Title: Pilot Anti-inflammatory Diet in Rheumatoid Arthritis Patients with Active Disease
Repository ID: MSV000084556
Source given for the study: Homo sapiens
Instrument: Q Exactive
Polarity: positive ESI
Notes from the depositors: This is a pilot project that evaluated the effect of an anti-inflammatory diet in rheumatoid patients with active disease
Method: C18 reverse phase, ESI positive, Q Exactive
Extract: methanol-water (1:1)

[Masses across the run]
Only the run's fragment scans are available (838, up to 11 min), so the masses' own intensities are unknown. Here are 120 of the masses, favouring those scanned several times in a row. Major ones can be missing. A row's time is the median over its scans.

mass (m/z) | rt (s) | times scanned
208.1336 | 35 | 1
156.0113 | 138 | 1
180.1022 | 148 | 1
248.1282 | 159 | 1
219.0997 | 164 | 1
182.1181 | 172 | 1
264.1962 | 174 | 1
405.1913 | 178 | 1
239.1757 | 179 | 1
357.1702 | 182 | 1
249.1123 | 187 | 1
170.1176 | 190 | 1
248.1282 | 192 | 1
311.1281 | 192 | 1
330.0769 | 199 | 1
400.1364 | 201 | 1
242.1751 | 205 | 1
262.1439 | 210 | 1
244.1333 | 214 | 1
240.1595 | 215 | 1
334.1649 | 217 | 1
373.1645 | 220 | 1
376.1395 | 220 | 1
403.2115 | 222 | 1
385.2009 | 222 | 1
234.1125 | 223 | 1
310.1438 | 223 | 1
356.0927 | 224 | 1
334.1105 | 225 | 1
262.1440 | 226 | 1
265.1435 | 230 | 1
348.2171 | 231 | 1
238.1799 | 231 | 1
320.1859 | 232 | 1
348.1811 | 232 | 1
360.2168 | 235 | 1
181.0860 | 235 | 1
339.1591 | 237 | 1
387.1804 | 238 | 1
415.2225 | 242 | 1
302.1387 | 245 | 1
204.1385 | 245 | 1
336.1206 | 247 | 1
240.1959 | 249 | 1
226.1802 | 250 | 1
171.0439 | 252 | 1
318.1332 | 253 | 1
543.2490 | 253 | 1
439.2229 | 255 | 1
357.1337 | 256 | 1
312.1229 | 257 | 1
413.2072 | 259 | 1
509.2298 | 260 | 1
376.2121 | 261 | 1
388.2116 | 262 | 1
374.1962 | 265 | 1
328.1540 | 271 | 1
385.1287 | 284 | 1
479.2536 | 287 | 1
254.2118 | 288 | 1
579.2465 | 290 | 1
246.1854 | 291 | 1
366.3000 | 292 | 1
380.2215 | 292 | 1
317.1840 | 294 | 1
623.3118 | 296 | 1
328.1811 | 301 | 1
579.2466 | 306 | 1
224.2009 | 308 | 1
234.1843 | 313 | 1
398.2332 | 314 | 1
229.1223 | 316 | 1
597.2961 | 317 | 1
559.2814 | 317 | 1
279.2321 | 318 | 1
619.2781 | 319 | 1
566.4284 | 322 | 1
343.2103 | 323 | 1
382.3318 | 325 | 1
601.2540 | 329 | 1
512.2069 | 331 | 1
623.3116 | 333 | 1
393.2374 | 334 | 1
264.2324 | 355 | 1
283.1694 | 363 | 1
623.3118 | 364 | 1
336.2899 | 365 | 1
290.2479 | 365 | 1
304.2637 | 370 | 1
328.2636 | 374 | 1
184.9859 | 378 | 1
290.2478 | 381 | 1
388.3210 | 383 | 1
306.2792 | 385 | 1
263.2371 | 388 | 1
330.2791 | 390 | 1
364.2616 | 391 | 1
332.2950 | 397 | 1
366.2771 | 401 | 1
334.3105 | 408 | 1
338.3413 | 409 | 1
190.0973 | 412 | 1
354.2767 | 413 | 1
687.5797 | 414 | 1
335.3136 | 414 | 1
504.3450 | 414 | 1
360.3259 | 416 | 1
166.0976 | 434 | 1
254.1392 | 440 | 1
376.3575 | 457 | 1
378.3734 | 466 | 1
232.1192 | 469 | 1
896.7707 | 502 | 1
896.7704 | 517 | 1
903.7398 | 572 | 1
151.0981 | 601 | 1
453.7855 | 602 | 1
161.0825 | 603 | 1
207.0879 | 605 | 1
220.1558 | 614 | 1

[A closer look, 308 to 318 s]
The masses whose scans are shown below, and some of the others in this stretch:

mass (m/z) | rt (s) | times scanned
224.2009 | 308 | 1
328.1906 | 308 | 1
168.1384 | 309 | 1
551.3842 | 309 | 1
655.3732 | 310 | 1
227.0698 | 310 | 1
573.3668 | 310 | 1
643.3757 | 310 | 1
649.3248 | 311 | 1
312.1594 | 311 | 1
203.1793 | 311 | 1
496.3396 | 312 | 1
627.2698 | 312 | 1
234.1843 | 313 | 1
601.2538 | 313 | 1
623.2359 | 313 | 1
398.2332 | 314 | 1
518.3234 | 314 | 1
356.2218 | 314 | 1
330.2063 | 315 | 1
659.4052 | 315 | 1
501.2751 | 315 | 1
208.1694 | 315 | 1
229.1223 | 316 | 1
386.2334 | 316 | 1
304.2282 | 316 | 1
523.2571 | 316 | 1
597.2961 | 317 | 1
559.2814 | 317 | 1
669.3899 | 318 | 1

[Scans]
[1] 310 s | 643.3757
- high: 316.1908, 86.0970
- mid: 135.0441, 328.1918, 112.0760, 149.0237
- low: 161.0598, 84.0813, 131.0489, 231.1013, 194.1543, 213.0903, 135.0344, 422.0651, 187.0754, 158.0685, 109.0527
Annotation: Low-mass fragments fit 112.0760 C6H10NO+, 86.0970 C5H12N+, 84.0813 C5H10N+. Often a marker: 86.0970 (leucine or isoleucine immonium); isomers are possible.

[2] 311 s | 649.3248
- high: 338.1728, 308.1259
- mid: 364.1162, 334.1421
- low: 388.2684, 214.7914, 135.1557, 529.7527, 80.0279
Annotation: Ranked ion formulas (unconfirmed): C38H46N2NaO6+, score 0.13.

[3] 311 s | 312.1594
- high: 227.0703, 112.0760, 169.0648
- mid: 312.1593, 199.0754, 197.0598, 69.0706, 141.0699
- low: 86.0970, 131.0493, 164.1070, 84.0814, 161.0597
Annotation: [M+H]+ of C19H21NO3, probably Piperettine, O=C(C=CC=CC=Cc1ccc2c(c1)OCO2)N1CCCCC1. Likely class: Benzodioxoles.
Annotated peaks: m/z 312.1593 C19H22NO3+ (precursor); m/z 227.0703 C14H11O3+ from *C(=O)C=CC=CC=Cc1ccc2c(c1)OCO2; m/z 199.0754 C13H11O2+ from *C=CC=CC=Cc1ccc2c(c1)OCO2; m/z 197.0598 C13H9O2+ (C6H13NO lost); m/z 169.0648 C12H9O+ (C7H13NO2 lost); m/z 164.1070 C10H14NO+ from *C=CC=CC(=O)N1CCCCC1; m/z 161.0597 C10H9O2+ (C9H13NO lost); m/z 141.0699 C11H9+ (C8H13NO3 lost); m/z 131.0493 C9H7O+ (C10H15NO2 lost); m/z 112.0760 C6H10NO+ from *C(=O)N1CCCCC1; m/z 86.0970 C5H12N+ from *N1CCCCC1; m/z 84.0814 C5H10N+ tetrahydropyridinium (piperidine type); m/z 69.0706 C5H9+
Structure candidates for C19H21NO3 [M+H]+, most likely first: Piperettine, O=C(C=CC=CC=Cc1ccc2c(c1)OCO2)N1CCCCC1 (72%); other (28%)

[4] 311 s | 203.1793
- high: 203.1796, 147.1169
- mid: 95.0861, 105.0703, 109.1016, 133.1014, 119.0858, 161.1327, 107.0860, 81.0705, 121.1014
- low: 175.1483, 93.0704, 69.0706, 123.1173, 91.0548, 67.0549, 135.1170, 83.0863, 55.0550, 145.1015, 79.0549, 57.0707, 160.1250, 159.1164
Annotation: Ion formula C15H23+; adduct and structure open.
Annotated peaks: m/z 203.1796 C15H23+ (precursor); m/z 175.1483 C13H19+ (C2H4 lost); m/z 161.1327 C12H17+ (C3H6 lost); m/z 147.1169 C11H15+ (C4H8 lost); m/z 135.1170 C10H15+ (C5H8 lost); m/z 133.1014 C10H13+ (C5H10 lost); m/z 123.1173 C9H15+ (C6H8 lost); m/z 121.1014 C9H13+ (C6H10 lost); m/z 119.0858 C9H11+ (C6H12 lost); m/z 109.1016 C8H13+ (C7H10 lost); m/z 107.0860 C8H11+ (C7H12 lost); m/z 105.0703 C8H9+ (C7H14 lost); m/z 95.0861 C7H11+ (C8H12 lost); m/z 93.0704 C7H9+ (C8H14 lost); m/z 91.0548 C7H7+ (C8H16 lost); m/z 81.0705 C6H9+ (C9H14 lost); m/z 69.0706 C5H9+ (C10H14 lost); m/z 67.0549 C5H7+ (C10H16 lost)

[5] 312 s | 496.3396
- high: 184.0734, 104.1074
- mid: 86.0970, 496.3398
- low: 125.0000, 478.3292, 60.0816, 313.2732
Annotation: Lipid: LPC 16:0 (C24H50NO7P, [M+H]+).
Annotated peaks: m/z 496.3398 C24H51NO7P+ (precursor); m/z 478.3292 C24H49NO6P+ (H2O lost); m/z 184.0734 C5H15NO4P+; m/z 125.0000 C2H6O4P+; m/z 104.1074 C5H14NO+; m/z 86.0970 C5H12N+; m/z 60.0816 C3H10N+

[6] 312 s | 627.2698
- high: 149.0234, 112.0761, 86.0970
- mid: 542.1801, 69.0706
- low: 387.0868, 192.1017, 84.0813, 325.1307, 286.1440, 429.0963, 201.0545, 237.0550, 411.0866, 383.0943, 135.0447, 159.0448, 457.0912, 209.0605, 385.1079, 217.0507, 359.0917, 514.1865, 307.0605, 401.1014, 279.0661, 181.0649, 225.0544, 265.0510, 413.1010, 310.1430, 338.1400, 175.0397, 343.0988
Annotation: Low-mass fragments fit 112.0761 C6H10NO+, 86.0970 C5H12N+, 84.0813 C5H10N+. Often a marker: 86.0970 (leucine or isoleucine immonium); isomers are possible. Ranked ion formulas (unconfirmed): C36H39N2O8+, score 0.16.

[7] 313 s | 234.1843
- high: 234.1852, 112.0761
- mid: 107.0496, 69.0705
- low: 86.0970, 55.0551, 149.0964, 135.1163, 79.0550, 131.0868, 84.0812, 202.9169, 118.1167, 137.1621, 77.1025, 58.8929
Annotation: Tentatively the lipid FA 10:3 amide of piperidine (C15H23NO, [M+H]+).
Annotated peaks: m/z 234.1852 C15H24NO+ (precursor); m/z 149.0964 C10H13O+ (C5H11N lost); m/z 135.1163 C10H15+ (C5H9NO lost); m/z 112.0761 C6H10NO+ (C9H14 lost); m/z 107.0496 C7H7O+ (C8H17N lost); m/z 86.0970 C5H12N+ (C10H12O lost); m/z 84.0812 C5H10N+ (C10H14O lost); m/z 79.0550 C6H7+ (C9H17NO lost); m/z 69.0705 C5H9+ (C10H15NO lost); m/z 55.0551 C4H7+ (C11H17NO lost)

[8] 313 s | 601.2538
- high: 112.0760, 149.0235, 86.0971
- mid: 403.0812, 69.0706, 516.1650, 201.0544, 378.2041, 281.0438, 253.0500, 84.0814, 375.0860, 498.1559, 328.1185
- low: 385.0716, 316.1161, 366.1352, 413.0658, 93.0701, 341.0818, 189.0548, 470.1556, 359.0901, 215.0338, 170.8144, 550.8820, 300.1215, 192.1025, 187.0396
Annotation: C34H37N2O8+; most likely C34H36N2O8 as [M+H]+. No structure assigned.
Annotated peaks: m/z 516.1650 C29H26NO8+ (C5H11N lost); m/z 498.1559 C29H24NO7+ (C5H13NO lost); m/z 413.0658 C24H13O7+ (C10H24N2O lost); m/z 403.0812 C23H15O7+ (C11H22N2O lost); m/z 385.0716 C23H13O6+; m/z 378.2041 C21H30O6+•; m/z 375.0860 C22H15O6+; m/z 366.1352 C21H20NO5+; m/z 341.0818 C22H13O4+; m/z 328.1185 C18H18NO5+; m/z 253.0500 C15H9O4+; m/z 215.0338 C12H7O4+; m/z 201.0544 C12H9O3+; m/z 189.0548 C11H9O3+; m/z 149.0235 C8H5O3+; m/z 112.0760 C6H10NO+; m/z 93.0701 C7H9+; m/z 86.0971 C5H12N+; m/z 84.0814 C5H10N+; m/z 69.0706 C5H9+

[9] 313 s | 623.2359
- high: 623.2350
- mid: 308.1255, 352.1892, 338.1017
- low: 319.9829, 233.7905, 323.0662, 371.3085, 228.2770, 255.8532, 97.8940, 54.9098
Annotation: Comes out with scan 8, and together they fit one molecule, C34H36N2O8, as [M+H]+ there and [M+Na]+ here. So this ion is probably C34H36N2NaO8+.

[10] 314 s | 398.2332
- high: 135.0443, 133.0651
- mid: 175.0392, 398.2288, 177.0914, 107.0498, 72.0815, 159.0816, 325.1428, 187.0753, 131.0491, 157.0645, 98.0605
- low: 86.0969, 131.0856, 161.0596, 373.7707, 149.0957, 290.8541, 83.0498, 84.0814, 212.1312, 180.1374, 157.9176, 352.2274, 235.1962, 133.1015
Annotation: C24H32NO4+; most likely C24H31NO4 as [M+H]+. No structure assigned.
Annotated peaks: m/z 398.2288 C24H32NO4+ (precursor); m/z 352.2274 C23H30NO2+ (CH2O2 lost); m/z 187.0753 C12H11O2+; m/z 177.0914 C11H13O2+; m/z 175.0392 C10H7O3+; m/z 161.0596 C10H9O2+; m/z 159.0816 C11H11O+; m/z 157.0645 C11H9O+; m/z 149.0957 C10H13O+; m/z 135.0443 C8H7O2+; m/z 133.1015 C10H13+; m/z 133.0651 C9H9O+; m/z 131.0856 C10H11+; m/z 131.0491 C9H7O+; m/z 107.0498 C7H7O+; m/z 98.0605 C5H8NO+; m/z 86.0969 C5H12N+; m/z 84.0814 C5H10N+; m/z 83.0498 C5H7O+; m/z 72.0815 C4H10N+
Structure candidates for C24H31NO4 [M+H]+, most likely first: O=C(C=CC=CCCCCCCC1OC1c1ccc2c(c1)OCO2)N1CCCC1 (in silico) (8%); CC(C)CNC(=O)C=CC1OC1CCCCC=CC=Cc1ccc2c(c1)OCO2 (in silico) (3%); O=C(C=CC1OC1CCCCCCC=Cc1ccc2c(c1)OCO2)N1CCCC1 (in silico) (3%); other (86%)

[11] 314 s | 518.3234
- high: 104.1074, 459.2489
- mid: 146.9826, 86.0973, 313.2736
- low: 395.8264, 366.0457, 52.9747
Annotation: Comes out with scan 5, and together they fit one molecule, C24H50NO7P, as [M+H]+ there and [M+Na]+ here. LPC 16:0, C24H50NO7P, [M+Na]+ (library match).
Annotated peaks: m/z 459.2489 C21H41NaO7P+ (C3H9N lost); m/z 313.2736 C19H37O3+; m/z 146.9826 C2H5NaO4P+; m/z 104.1074 C5H14NO+; m/z 86.0973 C5H12N+

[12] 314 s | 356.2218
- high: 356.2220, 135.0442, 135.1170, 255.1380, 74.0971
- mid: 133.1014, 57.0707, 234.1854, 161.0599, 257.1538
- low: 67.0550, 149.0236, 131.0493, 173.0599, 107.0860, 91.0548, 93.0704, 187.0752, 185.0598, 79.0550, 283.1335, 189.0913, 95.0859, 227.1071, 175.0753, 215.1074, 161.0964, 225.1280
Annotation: Ion formula C22H30NO3+; adduct and structure open. Likely class: Benzodioxoles.
Annotated peaks: m/z 356.2220 C22H30NO3+ (precursor); m/z 257.1538 C17H21O2+ (C5H9NO lost); m/z 255.1380 C17H19O2+ (C5H11NO lost); m/z 234.1854 C15H24NO+ (C7H6O2 lost); m/z 187.0752 C12H11O2+ (C10H19NO lost); m/z 185.0598 C12H9O2+ (C10H21NO lost); m/z 173.0599 C11H9O2+ (C11H21NO lost); m/z 161.0599 C10H9O2+ (C12H21NO lost); m/z 149.0236 C8H5O3+; m/z 135.1170 C10H15+; m/z 135.0442 C8H7O2+; m/z 133.1014 C10H13+; m/z 131.0493 C9H7O+; m/z 107.0860 C8H11+; m/z 93.0704 C7H9+; m/z 91.0548 C7H7+; m/z 74.0971 C4H12N+; m/z 67.0550 C5H7+; m/z 57.0707 C4H9+

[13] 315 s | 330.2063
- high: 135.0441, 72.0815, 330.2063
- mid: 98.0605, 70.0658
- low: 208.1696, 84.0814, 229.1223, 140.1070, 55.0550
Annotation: Ion formula C20H28NO3+; adduct and structure open.
Annotated peaks: m/z 330.2063 C20H28NO3+ (precursor); m/z 208.1696 C13H22NO+ (C7H6O2 lost); m/z 135.0441 C8H7O2+ (C12H21NO lost); m/z 98.0605 C5H8NO+; m/z 84.0814 C5H10N+; m/z 72.0815 C4H10N+; m/z 70.0658 C4H8N+

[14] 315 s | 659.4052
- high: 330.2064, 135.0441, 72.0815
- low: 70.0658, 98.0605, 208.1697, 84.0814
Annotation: Ion formula C40H55N2O6+; adduct and structure open. Likely class: Benzodioxoles.
Annotated peaks: m/z 330.2064 C20H28NO3+; m/z 208.1697 C13H22NO+; m/z 135.0441 C8H7O2+; m/z 98.0605 C5H8NO+; m/z 84.0814 C5H10N+; m/z 72.0815 C4H10N+; m/z 70.0658 C4H8N+

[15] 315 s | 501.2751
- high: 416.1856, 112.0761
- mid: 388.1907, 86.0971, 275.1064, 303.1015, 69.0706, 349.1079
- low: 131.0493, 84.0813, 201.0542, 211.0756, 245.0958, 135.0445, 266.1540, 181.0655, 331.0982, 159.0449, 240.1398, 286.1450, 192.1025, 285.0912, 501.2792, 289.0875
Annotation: Ranked ion formulas (unconfirmed): C31H37N2O4+, score 0.59. Assuming C31H37N2O4+: peaks explained: 416.1856 C26H26NO4+, 388.1907 C25H26NO3+, 331.0982 C21H15O4+, 303.1015 C20H15O3+, 275.1064 C19H15O2+, 266.1540 C18H20NO+, 245.0958 C18H13O+, 211.0756 C14H11O2+, 201.0542 C12H9O3+, 181.0655 C13H9O+, 159.0449 C10H7O2+, 135.0445 C8H7O2+, 131.0493 C9H7O+, 112.0761 C6H10NO+, 86.0971 C5H12N+, 84.0813 C5H10N+, 69.0706 C5H9+.

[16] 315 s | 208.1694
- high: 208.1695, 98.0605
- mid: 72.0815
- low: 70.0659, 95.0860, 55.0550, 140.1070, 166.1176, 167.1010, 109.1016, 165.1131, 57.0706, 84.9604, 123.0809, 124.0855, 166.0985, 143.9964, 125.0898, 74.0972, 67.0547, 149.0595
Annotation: Tentative composition C13H22NO+.
Annotated peaks: m/z 208.1695 C13H22NO+ (precursor); m/z 140.1070 C8H14NO+ (C5H8 lost); m/z 98.0605 C5H8NO+ (C8H14 lost); m/z 95.0860 C7H11+ (C6H11NO lost); m/z 72.0815 C4H10N+ (C9H12O lost); m/z 70.0659 C4H8N+ (C9H14O lost); m/z 55.0550 C4H7+ (C9H15NO lost)
Structure candidates for C13H21NO [M+H]+, most likely first: 2-(4-methylcyclohexen-1-yl)-1-pyrrolidin-1-ylethanone, CC1CC=C(CC(=O)N2CCCC2)CC1 (10%); other (90%)

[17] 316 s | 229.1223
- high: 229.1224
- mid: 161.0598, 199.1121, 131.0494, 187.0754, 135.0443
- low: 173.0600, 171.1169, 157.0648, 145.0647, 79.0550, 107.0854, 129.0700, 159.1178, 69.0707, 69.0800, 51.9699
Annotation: Ion formula C15H17O2+; adduct and structure open. Likely class: Benzodioxoles.
Annotated peaks: m/z 229.1224 C15H17O2+ (precursor); m/z 199.1121 C14H15O+ (CH2O lost); m/z 187.0754 C12H11O2+ (C3H6 lost); m/z 173.0600 C11H9O2+ (C4H8 lost); m/z 171.1169 C13H15+ (C2H2O2 lost); m/z 161.0598 C10H9O2+ (C5H8 lost); m/z 159.1178 C12H15+ (C3H2O2 lost); m/z 157.0648 C11H9O+ (C4H8O lost); m/z 145.0647 C10H9O+ (C5H8O lost); m/z 135.0443 C8H7O2+ (C7H10 lost); m/z 131.0494 C9H7O+ (C6H10O lost); m/z 129.0700 C10H9+ (C5H8O2 lost); m/z 107.0854 C8H11+ (C7H6O2 lost); m/z 79.0550 C6H7+ (C9H10O2 lost); m/z 69.0707 C5H9+ (C10H8O2 lost)
Structure candidates, most likely first: 2-(1,3-benzodioxol-5-ylmethylidene)-6-methylcyclohexan-1-ol, CC1CCCC(=Cc2ccc3c(c2)OCO3)C1O as [M+H-H2O]+ (15%); spiro[cyclohexane-1,7'-cyclopenta[f][1,3]benzodioxole], C1=CC2(CCCCC2)c2cc3c(cc21)OCO3 as [M+H]+ (10%); 2-(1,3-benzodioxol-5-ylmethylidene)-4-methylcyclohexan-1-ol, CC1CCC(O)C(=Cc2ccc3c(c2)OCO3)C1 as [M+H-H2O]+ (9%); 1-(1,3-benzodioxol-5-yl)oct-1-yn-3-ol, CCCCCC(O)C#Cc1ccc2c(c1)OCO2 as [M+H-H2O]+ (3%); other (63%)

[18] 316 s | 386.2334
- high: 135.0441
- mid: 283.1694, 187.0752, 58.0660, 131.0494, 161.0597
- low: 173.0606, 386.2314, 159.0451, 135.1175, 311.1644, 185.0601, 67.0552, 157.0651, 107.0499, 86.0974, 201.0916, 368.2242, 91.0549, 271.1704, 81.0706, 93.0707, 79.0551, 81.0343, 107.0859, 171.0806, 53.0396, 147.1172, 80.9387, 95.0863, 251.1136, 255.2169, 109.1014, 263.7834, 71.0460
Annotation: C23H32NO4+; most likely C23H31NO4 as [M+H]+. No structure assigned. Likely class: Benzodioxoles.
Annotated peaks: m/z 386.2314 C23H32NO4+ (precursor); m/z 311.1644 C20H23O3+ (C3H9NO lost); m/z 283.1694 C19H23O2+ (C4H9NO2 lost); m/z 201.0916 C13H13O2+ (C10H19NO2 lost); m/z 187.0752 C12H11O2+ (C11H21NO2 lost); m/z 185.0601 C12H9O2+; m/z 173.0606 C11H9O2+; m/z 161.0597 C10H9O2+; m/z 159.0451 C10H7O2+; m/z 157.0651 C11H9O+; m/z 135.1175 C10H15+; m/z 135.0441 C8H7O2+; m/z 131.0494 C9H7O+; m/z 107.0499 C7H7O+; m/z 86.0974 C5H12N+; m/z 67.0552 C5H7+; m/z 58.0660 C3H8N+
Structure candidates for C23H31NO4 [M+H]+, most likely first: CC(CO)NC(=O)C=CC=CCCCCCCC=Cc1ccc2c(c1)OCO2 (in silico) (6%); CC(O)CNC(=O)C=CC=CCCCCCCC=Cc1ccc2c(c1)OCO2 (in silico) (4%); O=C(C=CC=CCCCCCCC=Cc1ccc2c(c1)OCO2)NCCCO (in silico) (3%); other (87%)

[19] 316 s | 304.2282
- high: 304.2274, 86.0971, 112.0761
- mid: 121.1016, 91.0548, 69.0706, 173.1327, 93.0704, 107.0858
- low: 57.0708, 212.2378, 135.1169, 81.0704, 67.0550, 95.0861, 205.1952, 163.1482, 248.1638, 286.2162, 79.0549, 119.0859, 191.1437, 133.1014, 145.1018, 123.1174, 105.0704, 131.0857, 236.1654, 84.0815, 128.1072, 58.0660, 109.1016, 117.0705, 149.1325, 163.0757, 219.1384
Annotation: Tentative composition C19H30NO2+.
Annotated peaks: m/z 304.2274 C19H30NO2+ (precursor); m/z 286.2162 C19H28NO+ (H2O lost); m/z 236.1654 C14H22NO2+ (C5H8 lost); m/z 205.1952 C15H25+ (C4H5NO2 lost); m/z 191.1437 C13H19O+ (C6H11NO lost); m/z 173.1327 C13H17+ (C6H13NO2 lost); m/z 163.1482 C12H19+ (C7H11NO2 lost); m/z 163.0757 C10H11O2+ (C9H19N lost); m/z 149.1325 C11H17+ (C8H13NO2 lost); m/z 145.1018 C11H13+ (C8H17NO2 lost); m/z 135.1169 C10H15+ (C9H15NO2 lost); m/z 133.1014 C10H13+ (C9H17NO2 lost); m/z 131.0857 C10H11+ (C9H19NO2 lost); m/z 128.1072 C7H14NO+ (C12H16O lost); m/z 123.1174 C9H15+ (C10H15NO2 lost); m/z 121.1016 C9H13+ (C10H17NO2 lost); m/z 119.0859 C9H11+ (C10H19NO2 lost); m/z 117.0705 C9H9+ (C10H21NO2 lost); m/z 112.0761 C6H10NO+ (C13H20O lost); m/z 109.1016 C8H13+ (C11H17NO2 lost); m/z 107.0858 C8H11+ (C11H19NO2 lost); m/z 105.0704 C8H9+ (C11H21NO2 lost); m/z 95.0861 C7H11+; m/z 93.0704 C7H9+; m/z 91.0548 C7H7+; m/z 86.0971 C5H12N+; m/z 84.0815 C5H10N+; m/z 81.0704 C6H9+; m/z 79.0549 C6H7+; m/z 69.0706 C5H9+; m/z 67.0550 C5H7+; m/z 58.0660 C3H8N+; m/z 57.0708 C4H9+

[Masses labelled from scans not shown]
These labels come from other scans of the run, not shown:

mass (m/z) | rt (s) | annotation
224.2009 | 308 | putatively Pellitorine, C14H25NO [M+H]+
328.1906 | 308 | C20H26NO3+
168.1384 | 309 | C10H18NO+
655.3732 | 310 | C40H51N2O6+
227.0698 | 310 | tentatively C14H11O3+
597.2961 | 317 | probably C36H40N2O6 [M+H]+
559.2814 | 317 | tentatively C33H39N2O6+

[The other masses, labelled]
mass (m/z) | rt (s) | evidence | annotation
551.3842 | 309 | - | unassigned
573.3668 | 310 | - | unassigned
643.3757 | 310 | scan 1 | unassigned
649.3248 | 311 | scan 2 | unassigned
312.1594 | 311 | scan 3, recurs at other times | likely Piperettine, C19H21NO3 [M+H]+ (perhaps background, or a peak's tail)
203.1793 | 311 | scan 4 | C15H23+
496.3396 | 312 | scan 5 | LPC 16:0, C24H50NO7P [M+H]+
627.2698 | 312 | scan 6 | unassigned
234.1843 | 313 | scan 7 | tentatively FA 10:3 amide of piperidine, C15H23NO [M+H]+
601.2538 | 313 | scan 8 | probably C34H36N2O8 [M+H]+
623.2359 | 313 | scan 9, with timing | probably [M+Na]+ of the molecule that gives 601.2538 (C34H36N2O8)
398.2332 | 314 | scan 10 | probably C24H31NO4 [M+H]+
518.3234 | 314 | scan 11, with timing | probably [M+Na]+ of the molecule that gives 496.3396 (LPC 16:0)
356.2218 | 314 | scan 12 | C22H30NO3+
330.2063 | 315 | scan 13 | C20H28NO3+
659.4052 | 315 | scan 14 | C40H55N2O6+
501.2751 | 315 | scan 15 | unassigned
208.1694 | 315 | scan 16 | tentatively C13H22NO+
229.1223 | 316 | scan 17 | C15H17O2+
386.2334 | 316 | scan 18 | probably C23H31NO4 [M+H]+
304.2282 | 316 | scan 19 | tentatively C19H30NO2+
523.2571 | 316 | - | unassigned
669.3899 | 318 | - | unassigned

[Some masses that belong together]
- At 312 s, 2 masses probably come from one molecule, LPC 16:0 (C24H50NO7P): 496.3396 [M+H]+ and 518.3234 [M+Na]+.
- At 313 s, 2 masses probably come from one molecule, C34H36N2O8: 601.2538 [M+H]+ and 623.2359 [M+Na]+.